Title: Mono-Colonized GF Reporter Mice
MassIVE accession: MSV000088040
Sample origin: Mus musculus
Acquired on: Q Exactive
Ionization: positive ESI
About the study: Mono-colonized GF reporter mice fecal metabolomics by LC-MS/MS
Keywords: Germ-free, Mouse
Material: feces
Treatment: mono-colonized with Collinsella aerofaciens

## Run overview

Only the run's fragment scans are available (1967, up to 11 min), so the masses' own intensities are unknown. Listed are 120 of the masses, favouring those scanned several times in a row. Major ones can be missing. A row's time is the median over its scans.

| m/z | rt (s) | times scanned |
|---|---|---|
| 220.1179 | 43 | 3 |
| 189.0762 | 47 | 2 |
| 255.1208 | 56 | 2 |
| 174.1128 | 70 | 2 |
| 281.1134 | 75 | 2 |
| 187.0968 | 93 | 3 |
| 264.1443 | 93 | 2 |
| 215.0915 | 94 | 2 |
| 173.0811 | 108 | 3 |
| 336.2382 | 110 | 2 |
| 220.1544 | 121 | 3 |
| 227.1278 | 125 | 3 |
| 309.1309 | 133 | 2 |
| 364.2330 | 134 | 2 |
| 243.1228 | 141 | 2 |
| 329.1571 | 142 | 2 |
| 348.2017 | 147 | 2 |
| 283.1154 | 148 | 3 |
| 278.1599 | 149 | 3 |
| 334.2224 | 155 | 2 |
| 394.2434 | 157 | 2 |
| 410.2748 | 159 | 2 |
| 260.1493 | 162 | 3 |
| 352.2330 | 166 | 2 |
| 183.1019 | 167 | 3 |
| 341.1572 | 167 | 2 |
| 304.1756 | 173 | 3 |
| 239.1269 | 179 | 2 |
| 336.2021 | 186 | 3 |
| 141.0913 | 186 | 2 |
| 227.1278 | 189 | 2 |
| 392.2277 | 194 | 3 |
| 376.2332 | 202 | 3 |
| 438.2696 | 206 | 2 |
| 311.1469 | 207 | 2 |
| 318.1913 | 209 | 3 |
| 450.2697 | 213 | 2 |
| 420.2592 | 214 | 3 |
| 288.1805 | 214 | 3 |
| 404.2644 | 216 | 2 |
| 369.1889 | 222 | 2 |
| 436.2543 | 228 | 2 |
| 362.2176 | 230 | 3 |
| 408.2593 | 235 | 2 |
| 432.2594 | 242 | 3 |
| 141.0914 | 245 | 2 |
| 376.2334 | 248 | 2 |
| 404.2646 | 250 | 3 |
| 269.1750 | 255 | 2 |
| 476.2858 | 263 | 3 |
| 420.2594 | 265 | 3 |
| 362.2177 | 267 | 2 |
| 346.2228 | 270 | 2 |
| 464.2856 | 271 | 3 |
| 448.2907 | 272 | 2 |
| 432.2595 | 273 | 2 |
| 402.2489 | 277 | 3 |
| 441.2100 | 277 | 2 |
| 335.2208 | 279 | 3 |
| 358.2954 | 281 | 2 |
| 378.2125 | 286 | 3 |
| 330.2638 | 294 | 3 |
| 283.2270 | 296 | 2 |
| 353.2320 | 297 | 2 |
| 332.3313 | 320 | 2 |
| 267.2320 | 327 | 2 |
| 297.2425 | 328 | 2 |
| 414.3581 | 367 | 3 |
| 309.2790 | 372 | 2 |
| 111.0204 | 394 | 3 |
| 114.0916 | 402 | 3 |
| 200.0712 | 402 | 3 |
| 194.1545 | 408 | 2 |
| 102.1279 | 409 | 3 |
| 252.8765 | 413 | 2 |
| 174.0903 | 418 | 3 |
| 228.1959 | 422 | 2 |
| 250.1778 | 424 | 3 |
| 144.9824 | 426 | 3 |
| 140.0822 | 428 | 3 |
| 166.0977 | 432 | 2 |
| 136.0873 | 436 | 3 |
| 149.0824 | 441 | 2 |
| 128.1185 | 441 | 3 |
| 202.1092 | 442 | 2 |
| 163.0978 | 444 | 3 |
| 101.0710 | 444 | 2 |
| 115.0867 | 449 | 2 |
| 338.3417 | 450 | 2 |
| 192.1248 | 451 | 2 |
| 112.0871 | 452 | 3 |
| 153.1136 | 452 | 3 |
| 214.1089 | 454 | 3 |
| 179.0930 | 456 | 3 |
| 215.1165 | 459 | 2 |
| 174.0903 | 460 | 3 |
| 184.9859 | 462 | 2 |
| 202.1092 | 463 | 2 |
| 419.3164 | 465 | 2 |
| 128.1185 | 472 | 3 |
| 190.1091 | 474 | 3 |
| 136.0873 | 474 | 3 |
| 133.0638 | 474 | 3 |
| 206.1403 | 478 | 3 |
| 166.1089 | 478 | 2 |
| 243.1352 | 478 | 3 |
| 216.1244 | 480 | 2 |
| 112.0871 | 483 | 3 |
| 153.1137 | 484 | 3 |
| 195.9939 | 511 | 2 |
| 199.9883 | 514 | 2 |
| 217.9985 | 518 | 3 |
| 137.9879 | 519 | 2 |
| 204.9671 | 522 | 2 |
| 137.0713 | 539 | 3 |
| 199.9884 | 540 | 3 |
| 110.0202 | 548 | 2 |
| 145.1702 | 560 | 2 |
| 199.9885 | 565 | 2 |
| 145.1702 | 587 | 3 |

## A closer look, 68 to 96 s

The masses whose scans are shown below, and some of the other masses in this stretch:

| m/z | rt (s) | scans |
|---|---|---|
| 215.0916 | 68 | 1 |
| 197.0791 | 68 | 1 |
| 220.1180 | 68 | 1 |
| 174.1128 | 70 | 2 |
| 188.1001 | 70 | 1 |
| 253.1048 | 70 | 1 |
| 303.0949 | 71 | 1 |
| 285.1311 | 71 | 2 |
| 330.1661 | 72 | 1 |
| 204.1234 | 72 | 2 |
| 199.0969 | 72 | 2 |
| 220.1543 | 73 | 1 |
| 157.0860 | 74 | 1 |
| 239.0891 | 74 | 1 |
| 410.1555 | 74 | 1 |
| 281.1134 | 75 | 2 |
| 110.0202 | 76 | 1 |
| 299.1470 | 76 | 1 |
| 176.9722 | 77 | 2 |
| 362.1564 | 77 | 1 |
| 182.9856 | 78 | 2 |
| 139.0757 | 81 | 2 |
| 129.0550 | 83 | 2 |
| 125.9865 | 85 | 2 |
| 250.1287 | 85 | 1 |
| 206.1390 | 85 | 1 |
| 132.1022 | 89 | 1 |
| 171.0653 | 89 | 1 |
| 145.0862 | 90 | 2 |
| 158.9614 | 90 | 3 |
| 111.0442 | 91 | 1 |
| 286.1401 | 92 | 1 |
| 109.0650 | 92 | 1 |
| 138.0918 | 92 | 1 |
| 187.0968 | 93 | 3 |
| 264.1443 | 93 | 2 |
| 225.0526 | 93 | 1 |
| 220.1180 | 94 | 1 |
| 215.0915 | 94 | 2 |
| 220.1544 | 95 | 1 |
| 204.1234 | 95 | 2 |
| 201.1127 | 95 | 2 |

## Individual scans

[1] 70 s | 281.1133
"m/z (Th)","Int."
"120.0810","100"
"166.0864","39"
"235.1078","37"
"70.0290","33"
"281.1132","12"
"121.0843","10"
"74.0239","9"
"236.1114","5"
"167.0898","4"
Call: [M+H]+ of C13H16N2O5; best candidate, uncertain: beta-aspartyl-phenylalanine, NC(CC(=O)NC(Cc1ccccc1)C(=O)O)C(=O)O.
Ranked candidates for C13H16N2O5 [M+H]+:
  beta-aspartyl-phenylalanine, NC(CC(=O)NC(Cc1ccccc1)C(=O)O)C(=O)O 0.62
  Asp-Phe, NC(CC(=O)O)C(=O)NC(Cc1ccccc1)C(=O)O 0.05
  other 0.33
Peaks:
  70.0290 C3H4NO+
  74.0239 C2H4NO2+
  120.0810 C8H10N+
  166.0864 C9H12NO2+
  235.1078 C12H15N2O3+ (CH2O2 lost)
  281.1132 C13H17N2O5+ precursor

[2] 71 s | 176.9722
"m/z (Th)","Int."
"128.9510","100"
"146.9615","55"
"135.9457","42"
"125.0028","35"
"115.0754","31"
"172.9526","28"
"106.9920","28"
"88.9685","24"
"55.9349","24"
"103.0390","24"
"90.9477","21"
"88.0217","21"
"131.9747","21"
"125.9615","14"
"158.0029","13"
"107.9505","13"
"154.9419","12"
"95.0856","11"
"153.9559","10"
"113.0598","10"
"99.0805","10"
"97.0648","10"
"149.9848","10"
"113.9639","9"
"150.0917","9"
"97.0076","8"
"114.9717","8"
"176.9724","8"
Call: Likely inorganic or metal-containing ion.

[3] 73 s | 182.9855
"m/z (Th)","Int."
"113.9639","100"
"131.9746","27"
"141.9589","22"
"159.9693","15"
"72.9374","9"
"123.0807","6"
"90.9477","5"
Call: Likely inorganic or metal-containing ion.

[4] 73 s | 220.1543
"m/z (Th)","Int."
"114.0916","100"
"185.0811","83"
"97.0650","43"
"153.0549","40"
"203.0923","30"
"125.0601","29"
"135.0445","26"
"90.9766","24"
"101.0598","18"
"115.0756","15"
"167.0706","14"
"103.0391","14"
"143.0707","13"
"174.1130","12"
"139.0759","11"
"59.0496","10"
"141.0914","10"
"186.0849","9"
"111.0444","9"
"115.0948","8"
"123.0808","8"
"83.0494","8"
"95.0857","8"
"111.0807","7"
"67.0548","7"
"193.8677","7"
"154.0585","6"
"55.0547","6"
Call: Best ion formula, uncertain: C10H22NO4+.
Peaks:
  55.0547 C4H7+
  59.0496 C3H7O+
  67.0548 C5H7+
  83.0494 C5H7O+
  95.0857 C7H11+
  97.0650 C6H9O+
  101.0598 C5H9O2+
  103.0391 C4H7O3+
  111.0444 C6H7O2+
  111.0807 C7H11O+
  114.0916 C6H12NO+
  115.0756 C6H11O2+
  125.0601 C7H9O2+
  139.0759 C8H11O2+
  141.0914 C8H13O2+
  143.0707 C7H11O3+
  174.1130 C8H16NO3+ (C2H6O lost)

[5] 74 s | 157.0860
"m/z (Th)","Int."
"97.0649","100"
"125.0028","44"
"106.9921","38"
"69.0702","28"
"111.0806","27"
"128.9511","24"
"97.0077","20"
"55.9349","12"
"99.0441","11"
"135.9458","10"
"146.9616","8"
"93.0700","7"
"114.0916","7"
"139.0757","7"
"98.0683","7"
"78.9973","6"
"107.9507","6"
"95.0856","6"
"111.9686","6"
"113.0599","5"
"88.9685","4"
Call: Likely formula C8H12O3 ([M+H]+, ion C8H13O3+).
Peaks:
  69.0702 C5H9+ (C3H4O3 lost)
  93.0700 C7H9+ (CH2O2 + H2O lost)
  95.0856 C7H11+ (CH2O3 lost)
  97.0649 C6H9O+ (C2H4O2 lost)
  99.0441 C5H7O2+ (C3H6O lost)
  111.0806 C7H11O+ (CH2O2 lost)
  113.0599 C6H9O2+ (C2H4O lost)
  139.0757 C8H11O2+ (H2O lost)

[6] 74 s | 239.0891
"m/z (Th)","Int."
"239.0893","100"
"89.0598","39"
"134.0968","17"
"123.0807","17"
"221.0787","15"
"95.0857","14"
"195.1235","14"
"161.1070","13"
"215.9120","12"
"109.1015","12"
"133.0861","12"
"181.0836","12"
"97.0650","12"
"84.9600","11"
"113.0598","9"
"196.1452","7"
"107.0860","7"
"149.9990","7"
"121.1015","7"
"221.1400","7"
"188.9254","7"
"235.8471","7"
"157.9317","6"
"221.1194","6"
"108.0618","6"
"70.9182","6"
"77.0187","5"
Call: Best ion formula, uncertain: C10H16NaO5+.
Ranked candidates for C10H16O5 [M+Na]+:
  diethyl 2,2-dimethyl-3-oxobutanedioate, CCOC(=O)C(=O)C(C)(C)C(=O)OCC 0.13
  other 0.87
Peaks:
  89.0598 C4H9O2+
  95.0857 C7H11+
  97.0650 C6H9O+
  107.0860 C8H11+
  109.1015 C8H13+
  113.0598 C6H9O2+
  133.0861 C6H13O3+
  181.0836 C8H14NaO3+ (C2H2O2 lost)
  221.0787 C10H14NaO4+ (H2O lost)
  239.0893 C10H16NaO5+ precursor

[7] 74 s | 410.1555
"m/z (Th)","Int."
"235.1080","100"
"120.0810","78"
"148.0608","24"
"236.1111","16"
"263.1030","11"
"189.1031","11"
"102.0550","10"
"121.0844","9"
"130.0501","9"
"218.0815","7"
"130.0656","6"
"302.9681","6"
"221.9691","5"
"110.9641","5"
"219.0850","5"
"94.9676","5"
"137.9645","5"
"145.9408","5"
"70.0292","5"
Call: [M+H]+ of C18H23N3O8; a weak lead is Asp-Phe-Glu, NC(CC(=O)O)C(=O)NC(Cc1ccccc1)C(=O)NC(CCC(=O)O)C(=O)O or something close to it.
Peaks:
  70.0292 C3H4NO+
  102.0550 C4H8NO2+
  120.0810 C8H10N+
  130.0501 C5H8NO3+
  130.0656 C9H8N+
  148.0608 C5H10NO4+
  189.1031 C11H13N2O+
  218.0815 C12H12NO3+
  235.1080 C12H15N2O3+
  263.1030 C13H15N2O4+

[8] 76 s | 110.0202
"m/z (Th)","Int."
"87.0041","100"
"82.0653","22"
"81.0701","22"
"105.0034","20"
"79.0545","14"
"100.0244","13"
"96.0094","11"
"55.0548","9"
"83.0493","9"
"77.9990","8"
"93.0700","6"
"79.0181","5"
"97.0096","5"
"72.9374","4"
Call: Likely inorganic or metal-containing ion.

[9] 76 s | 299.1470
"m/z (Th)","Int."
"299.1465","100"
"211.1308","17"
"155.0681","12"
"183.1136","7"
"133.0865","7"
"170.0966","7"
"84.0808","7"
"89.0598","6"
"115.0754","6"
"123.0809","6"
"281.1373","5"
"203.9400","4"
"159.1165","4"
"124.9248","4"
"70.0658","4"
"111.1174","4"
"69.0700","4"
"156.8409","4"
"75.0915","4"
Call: Neutral losses: H2O to 281.1373. Fragments with one fitting formula: 170.0966 C12H12N+, 159.1165 C12H15+, 133.0865 C6H13O3+, 111.1174 C8H15+, 89.0598 C4H9O2+, 84.0808 C5H10N+, 75.0915 C3H11N2+, 70.0658 C4H8N+, 69.0700 C5H9+. Ranked ion formulas (unconfirmed): C11H19N6O4+, score 0.13.

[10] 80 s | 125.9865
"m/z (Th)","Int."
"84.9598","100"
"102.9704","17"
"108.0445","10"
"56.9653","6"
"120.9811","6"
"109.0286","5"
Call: Probably not a sample metabolite as such: calcium adduct ion, CaC3H4NO2+.

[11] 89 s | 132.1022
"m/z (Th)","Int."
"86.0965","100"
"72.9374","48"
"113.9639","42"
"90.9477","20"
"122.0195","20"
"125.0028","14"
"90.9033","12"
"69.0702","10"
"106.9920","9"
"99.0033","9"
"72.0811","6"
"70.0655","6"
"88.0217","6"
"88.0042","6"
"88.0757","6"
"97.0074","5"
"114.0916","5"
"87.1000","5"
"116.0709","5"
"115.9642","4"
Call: Likely formula C6H13NO2 ([M+H]+, ion C6H14NO2+). Much of the strong signal is not assigned to this ion.

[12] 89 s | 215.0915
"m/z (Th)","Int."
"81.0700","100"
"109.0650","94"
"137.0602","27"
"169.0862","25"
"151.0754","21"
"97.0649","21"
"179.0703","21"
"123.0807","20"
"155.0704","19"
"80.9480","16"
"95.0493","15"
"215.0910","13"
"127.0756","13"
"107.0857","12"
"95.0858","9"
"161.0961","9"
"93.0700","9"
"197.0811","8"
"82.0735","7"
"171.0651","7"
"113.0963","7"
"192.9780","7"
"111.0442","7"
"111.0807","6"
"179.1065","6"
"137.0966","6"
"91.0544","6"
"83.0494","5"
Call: Likely formula C10H14O5 ([M+H]+, ion C10H15O5+).
Peaks:
  81.0700 C6H9+
  83.0494 C5H7O+
  91.0544 C7H7+
  93.0700 C7H9+
  95.0493 C6H7O+
  95.0858 C7H11+
  97.0649 C6H9O+
  107.0857 C8H11+
  109.0650 C7H9O+
  111.0442 C6H7O2+
  111.0807 C7H11O+
  113.0963 C7H13O+
  127.0756 C7H11O2+ (C3H4O3 lost)
  137.0602 C8H9O2+ (C2H6O3 lost)
  151.0754 C9H11O2+ (CH2O2 + H2O lost)
  155.0704 C8H11O3+ (C2H4O2 lost)
  169.0862 C9H13O3+ (CH2O2 lost)
  171.0651 C8H11O4+ (C2H4O lost)
  179.0703 C10H11O3+ (2 H2O lost)
  197.0811 C10H13O4+ (H2O lost)
  215.0910 C10H15O5+ precursor

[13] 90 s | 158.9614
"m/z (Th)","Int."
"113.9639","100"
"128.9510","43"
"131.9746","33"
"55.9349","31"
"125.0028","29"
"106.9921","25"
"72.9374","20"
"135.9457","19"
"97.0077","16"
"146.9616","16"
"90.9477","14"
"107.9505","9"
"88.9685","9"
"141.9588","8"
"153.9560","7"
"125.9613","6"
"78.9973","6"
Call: Likely salt cluster ion.

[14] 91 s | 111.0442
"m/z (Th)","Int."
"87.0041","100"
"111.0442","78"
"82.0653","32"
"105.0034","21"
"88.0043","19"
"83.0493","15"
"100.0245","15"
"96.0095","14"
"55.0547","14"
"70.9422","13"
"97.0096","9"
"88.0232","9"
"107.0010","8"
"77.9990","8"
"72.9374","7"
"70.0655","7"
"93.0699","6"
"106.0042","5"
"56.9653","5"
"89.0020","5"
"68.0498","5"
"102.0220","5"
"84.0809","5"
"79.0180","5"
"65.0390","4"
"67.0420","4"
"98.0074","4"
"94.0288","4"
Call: Likely formula C6H6O2 ([M+H]+, ion C6H7O2+).

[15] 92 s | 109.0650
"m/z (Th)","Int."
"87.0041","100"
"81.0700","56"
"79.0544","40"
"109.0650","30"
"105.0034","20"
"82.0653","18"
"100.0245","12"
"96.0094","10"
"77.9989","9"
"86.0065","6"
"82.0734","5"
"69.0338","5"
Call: The ion is C7H9O+. Another ion of the same compound would help confirm this. Much of the strong signal is not assigned to this ion.

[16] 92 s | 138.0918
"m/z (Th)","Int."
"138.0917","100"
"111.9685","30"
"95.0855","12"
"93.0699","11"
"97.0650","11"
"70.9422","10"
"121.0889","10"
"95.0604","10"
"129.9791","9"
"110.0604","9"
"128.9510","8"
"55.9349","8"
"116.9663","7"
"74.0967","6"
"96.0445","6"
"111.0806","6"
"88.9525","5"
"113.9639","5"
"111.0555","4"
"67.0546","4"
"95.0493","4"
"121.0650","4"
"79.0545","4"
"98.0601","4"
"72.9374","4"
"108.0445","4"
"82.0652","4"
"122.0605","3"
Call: Best ion formula, uncertain: C8H12NO+. This spectrum alone may not be enough to confirm it.

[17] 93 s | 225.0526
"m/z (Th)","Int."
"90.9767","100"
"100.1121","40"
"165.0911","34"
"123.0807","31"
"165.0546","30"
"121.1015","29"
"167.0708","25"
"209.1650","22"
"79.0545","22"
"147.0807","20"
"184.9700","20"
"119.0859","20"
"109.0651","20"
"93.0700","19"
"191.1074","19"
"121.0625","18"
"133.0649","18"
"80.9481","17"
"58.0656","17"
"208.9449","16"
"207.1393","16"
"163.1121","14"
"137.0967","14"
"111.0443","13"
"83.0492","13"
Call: The ion is C9H14KO4+. Another ion of the same compound would help confirm this.

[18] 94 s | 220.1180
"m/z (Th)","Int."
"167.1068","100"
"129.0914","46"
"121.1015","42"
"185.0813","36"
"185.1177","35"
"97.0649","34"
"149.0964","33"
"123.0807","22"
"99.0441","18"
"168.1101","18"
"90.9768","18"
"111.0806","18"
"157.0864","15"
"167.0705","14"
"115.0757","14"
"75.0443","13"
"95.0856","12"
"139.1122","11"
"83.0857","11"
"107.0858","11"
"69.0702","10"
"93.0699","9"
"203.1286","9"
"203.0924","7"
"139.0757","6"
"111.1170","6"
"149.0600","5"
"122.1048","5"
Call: Likely formula C9H14O5 ([M+NH4]+, ion C9H18NO5+).
Peaks:
  69.0702 C5H9+
  75.0443 C3H7O2+
  83.0857 C6H11+
  93.0699 C7H9+
  95.0856 C7H11+
  97.0649 C6H9O+
  99.0441 C5H7O2+
  107.0858 C8H11+
  111.0806 C7H11O+
  111.1170 C8H15+
  115.0757 C6H11O2+
  129.0914 C7H13O2+ (C2H5NO3 lost)
  139.0757 C8H11O2+
  149.0600 C9H9O2+
  157.0864 C8H13O3+ (CH5NO2 lost)
  167.0705 C9H11O3+ (2 H2O + NH3 lost)
  185.0813 C9H13O4+ (H2O + NH3 lost)
  203.0924 C9H15O5+ (NH3 lost)

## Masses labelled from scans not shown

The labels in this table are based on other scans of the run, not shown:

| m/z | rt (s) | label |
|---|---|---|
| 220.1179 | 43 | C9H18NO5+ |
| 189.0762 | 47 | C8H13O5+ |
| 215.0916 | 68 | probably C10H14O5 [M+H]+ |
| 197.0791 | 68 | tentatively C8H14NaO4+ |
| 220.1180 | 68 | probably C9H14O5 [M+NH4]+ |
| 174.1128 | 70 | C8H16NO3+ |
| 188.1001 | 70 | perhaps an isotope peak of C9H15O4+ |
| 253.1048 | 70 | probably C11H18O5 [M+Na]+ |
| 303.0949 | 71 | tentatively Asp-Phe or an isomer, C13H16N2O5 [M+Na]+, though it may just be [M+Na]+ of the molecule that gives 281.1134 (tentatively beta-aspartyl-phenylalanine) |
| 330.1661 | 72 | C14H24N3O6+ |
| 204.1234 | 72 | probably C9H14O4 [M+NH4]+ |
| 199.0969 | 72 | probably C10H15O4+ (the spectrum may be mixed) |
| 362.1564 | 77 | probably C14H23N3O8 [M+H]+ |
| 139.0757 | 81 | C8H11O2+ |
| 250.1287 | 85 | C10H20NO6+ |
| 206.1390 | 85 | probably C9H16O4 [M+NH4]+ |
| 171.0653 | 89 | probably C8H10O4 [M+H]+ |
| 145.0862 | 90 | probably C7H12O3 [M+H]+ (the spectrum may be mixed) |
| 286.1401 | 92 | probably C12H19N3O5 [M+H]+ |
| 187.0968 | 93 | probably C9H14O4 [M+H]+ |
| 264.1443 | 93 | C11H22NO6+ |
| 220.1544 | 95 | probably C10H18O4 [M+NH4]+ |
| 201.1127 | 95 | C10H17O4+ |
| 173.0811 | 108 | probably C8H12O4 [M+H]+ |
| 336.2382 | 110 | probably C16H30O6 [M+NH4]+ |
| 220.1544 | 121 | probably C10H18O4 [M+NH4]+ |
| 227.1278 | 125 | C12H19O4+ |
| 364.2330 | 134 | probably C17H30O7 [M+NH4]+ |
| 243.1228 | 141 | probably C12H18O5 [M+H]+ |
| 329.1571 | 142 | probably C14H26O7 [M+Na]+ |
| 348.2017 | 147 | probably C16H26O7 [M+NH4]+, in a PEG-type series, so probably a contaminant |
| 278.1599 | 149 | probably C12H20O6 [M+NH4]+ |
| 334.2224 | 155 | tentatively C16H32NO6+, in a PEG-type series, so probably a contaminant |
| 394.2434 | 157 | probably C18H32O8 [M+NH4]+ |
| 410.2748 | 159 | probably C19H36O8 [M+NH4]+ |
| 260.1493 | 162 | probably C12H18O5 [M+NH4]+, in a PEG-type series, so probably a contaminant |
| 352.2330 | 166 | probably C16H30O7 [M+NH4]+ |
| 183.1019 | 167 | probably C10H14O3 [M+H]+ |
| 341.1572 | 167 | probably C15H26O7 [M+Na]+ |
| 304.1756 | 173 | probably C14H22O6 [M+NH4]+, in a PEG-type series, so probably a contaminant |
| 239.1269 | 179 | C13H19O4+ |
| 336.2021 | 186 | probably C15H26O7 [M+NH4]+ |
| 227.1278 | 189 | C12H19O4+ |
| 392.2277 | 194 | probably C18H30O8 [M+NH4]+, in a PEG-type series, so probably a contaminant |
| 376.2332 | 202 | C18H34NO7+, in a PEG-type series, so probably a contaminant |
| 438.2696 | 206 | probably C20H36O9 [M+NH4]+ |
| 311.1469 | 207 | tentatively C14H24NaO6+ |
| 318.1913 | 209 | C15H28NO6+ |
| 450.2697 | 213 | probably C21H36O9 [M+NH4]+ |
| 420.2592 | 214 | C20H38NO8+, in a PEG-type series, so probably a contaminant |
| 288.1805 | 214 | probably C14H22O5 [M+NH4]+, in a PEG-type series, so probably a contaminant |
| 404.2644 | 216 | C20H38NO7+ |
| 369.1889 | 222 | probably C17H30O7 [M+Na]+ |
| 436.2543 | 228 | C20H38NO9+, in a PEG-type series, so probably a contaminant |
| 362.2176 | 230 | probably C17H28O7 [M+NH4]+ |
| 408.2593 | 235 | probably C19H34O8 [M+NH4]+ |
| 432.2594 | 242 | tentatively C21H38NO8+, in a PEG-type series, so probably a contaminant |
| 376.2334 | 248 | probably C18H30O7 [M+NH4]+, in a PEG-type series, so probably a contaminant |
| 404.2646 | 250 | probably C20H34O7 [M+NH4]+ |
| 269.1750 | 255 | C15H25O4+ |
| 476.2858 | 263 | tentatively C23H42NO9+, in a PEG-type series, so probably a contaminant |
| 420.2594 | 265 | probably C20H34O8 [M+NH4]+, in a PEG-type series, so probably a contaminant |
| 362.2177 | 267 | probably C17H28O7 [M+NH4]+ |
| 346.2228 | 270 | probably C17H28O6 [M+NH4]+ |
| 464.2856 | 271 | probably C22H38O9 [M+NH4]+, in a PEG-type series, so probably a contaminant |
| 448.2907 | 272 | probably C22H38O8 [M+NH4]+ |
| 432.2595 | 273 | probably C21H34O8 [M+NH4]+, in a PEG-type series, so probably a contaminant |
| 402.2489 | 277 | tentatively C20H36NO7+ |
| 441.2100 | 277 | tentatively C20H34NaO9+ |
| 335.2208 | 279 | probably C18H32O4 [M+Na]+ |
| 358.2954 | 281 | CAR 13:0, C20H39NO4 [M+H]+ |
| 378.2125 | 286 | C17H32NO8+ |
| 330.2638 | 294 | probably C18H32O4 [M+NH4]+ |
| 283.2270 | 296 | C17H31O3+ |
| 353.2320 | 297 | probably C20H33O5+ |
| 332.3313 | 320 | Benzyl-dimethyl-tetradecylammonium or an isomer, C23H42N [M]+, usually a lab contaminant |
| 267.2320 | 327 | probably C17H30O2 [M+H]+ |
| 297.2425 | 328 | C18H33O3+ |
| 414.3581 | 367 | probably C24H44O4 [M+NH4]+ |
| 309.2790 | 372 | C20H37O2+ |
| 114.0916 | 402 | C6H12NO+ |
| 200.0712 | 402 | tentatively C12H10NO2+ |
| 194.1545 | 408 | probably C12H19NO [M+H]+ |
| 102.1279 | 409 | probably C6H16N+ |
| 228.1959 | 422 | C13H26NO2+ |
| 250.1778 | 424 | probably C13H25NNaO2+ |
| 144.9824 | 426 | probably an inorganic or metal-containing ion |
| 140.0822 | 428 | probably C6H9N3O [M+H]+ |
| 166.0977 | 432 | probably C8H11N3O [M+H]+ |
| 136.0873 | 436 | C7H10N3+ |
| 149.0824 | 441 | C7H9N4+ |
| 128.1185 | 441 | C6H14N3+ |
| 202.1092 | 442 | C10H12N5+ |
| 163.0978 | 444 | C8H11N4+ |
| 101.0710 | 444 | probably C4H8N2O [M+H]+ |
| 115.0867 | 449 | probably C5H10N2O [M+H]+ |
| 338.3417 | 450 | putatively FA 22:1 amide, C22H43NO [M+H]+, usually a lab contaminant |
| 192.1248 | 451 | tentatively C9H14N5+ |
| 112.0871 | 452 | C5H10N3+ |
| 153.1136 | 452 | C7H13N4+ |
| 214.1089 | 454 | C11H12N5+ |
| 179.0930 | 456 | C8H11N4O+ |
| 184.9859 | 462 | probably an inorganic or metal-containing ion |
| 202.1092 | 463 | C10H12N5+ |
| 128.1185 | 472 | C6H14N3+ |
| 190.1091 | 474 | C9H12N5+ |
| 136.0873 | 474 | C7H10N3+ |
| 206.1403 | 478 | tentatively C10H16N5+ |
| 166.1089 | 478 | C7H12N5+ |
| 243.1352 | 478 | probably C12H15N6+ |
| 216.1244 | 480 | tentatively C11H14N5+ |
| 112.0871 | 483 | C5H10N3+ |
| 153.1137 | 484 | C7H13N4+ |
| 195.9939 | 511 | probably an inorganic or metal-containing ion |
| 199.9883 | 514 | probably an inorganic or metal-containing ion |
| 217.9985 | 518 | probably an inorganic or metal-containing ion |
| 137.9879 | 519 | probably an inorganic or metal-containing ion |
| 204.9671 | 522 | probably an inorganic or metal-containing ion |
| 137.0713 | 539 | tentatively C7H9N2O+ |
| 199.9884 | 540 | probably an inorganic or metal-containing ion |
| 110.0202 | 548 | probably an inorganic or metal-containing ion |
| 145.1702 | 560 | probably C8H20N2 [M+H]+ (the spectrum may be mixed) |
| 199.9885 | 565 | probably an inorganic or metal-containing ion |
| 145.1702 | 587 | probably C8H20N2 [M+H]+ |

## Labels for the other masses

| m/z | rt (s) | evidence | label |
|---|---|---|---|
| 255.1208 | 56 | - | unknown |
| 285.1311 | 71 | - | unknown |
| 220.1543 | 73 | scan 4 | tentatively C10H22NO4+ |
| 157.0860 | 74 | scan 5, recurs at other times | probably C8H12O3 [M+H]+ (perhaps background, or a peak's tail) |
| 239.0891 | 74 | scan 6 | tentatively C10H16NaO5+ |
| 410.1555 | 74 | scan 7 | tentatively Asp-Phe-Glu or an isomer, C18H23N3O8 [M+H]+ |
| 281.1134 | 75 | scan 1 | tentatively beta-aspartyl-phenylalanine, C13H16N2O5 [M+H]+ |
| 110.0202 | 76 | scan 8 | probably an inorganic or metal-containing ion |
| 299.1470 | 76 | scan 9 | unknown |
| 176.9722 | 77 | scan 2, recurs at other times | probably an inorganic or metal-containing ion (perhaps background, or a peak's tail) |
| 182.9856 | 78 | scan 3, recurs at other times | probably an inorganic or metal-containing ion (perhaps background, or a peak's tail) |
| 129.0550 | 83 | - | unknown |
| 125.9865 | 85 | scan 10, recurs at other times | probably a calcium adduct ion (perhaps background, or a peak's tail) |
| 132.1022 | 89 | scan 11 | probably C6H13NO2 [M+H]+ (the spectrum may be mixed) |
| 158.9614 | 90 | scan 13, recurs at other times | probably a salt cluster ion (perhaps background, or a peak's tail) |
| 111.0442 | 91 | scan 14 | probably C6H6O2 [M+H]+ |
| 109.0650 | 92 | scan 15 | probably C7H9O+ (the spectrum may be mixed) |
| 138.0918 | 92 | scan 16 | tentatively C8H12NO+ |
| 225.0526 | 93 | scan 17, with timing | probably [M+K]+ of the molecule that gives 187.0968 (C9H14O4) |
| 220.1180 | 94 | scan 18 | probably C9H14O5 [M+NH4]+ |
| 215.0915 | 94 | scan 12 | probably C10H14O5 [M+H]+ |
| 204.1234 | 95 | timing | probably [M+NH4]+ of the molecule that gives 187.0968 (C9H14O4) |
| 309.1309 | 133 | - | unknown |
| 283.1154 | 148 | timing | probably [M+Na]+ of the molecule that gives 278.1599 (C12H20O6) |
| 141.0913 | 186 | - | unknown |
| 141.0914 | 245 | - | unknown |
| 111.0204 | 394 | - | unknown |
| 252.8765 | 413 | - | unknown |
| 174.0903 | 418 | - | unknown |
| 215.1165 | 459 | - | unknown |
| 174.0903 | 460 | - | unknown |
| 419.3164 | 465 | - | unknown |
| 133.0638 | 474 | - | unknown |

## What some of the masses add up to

- At 93 s, 3 masses probably come from one molecule, C9H14O4: 187.0968 [M+H]+, 204.1234 [M+NH4]+ and 225.0526 [M+K]+.
- At 149 s, 2 masses probably come from one molecule, C12H20O6: 278.1599 [M+NH4]+ and 283.1154 [M+Na]+.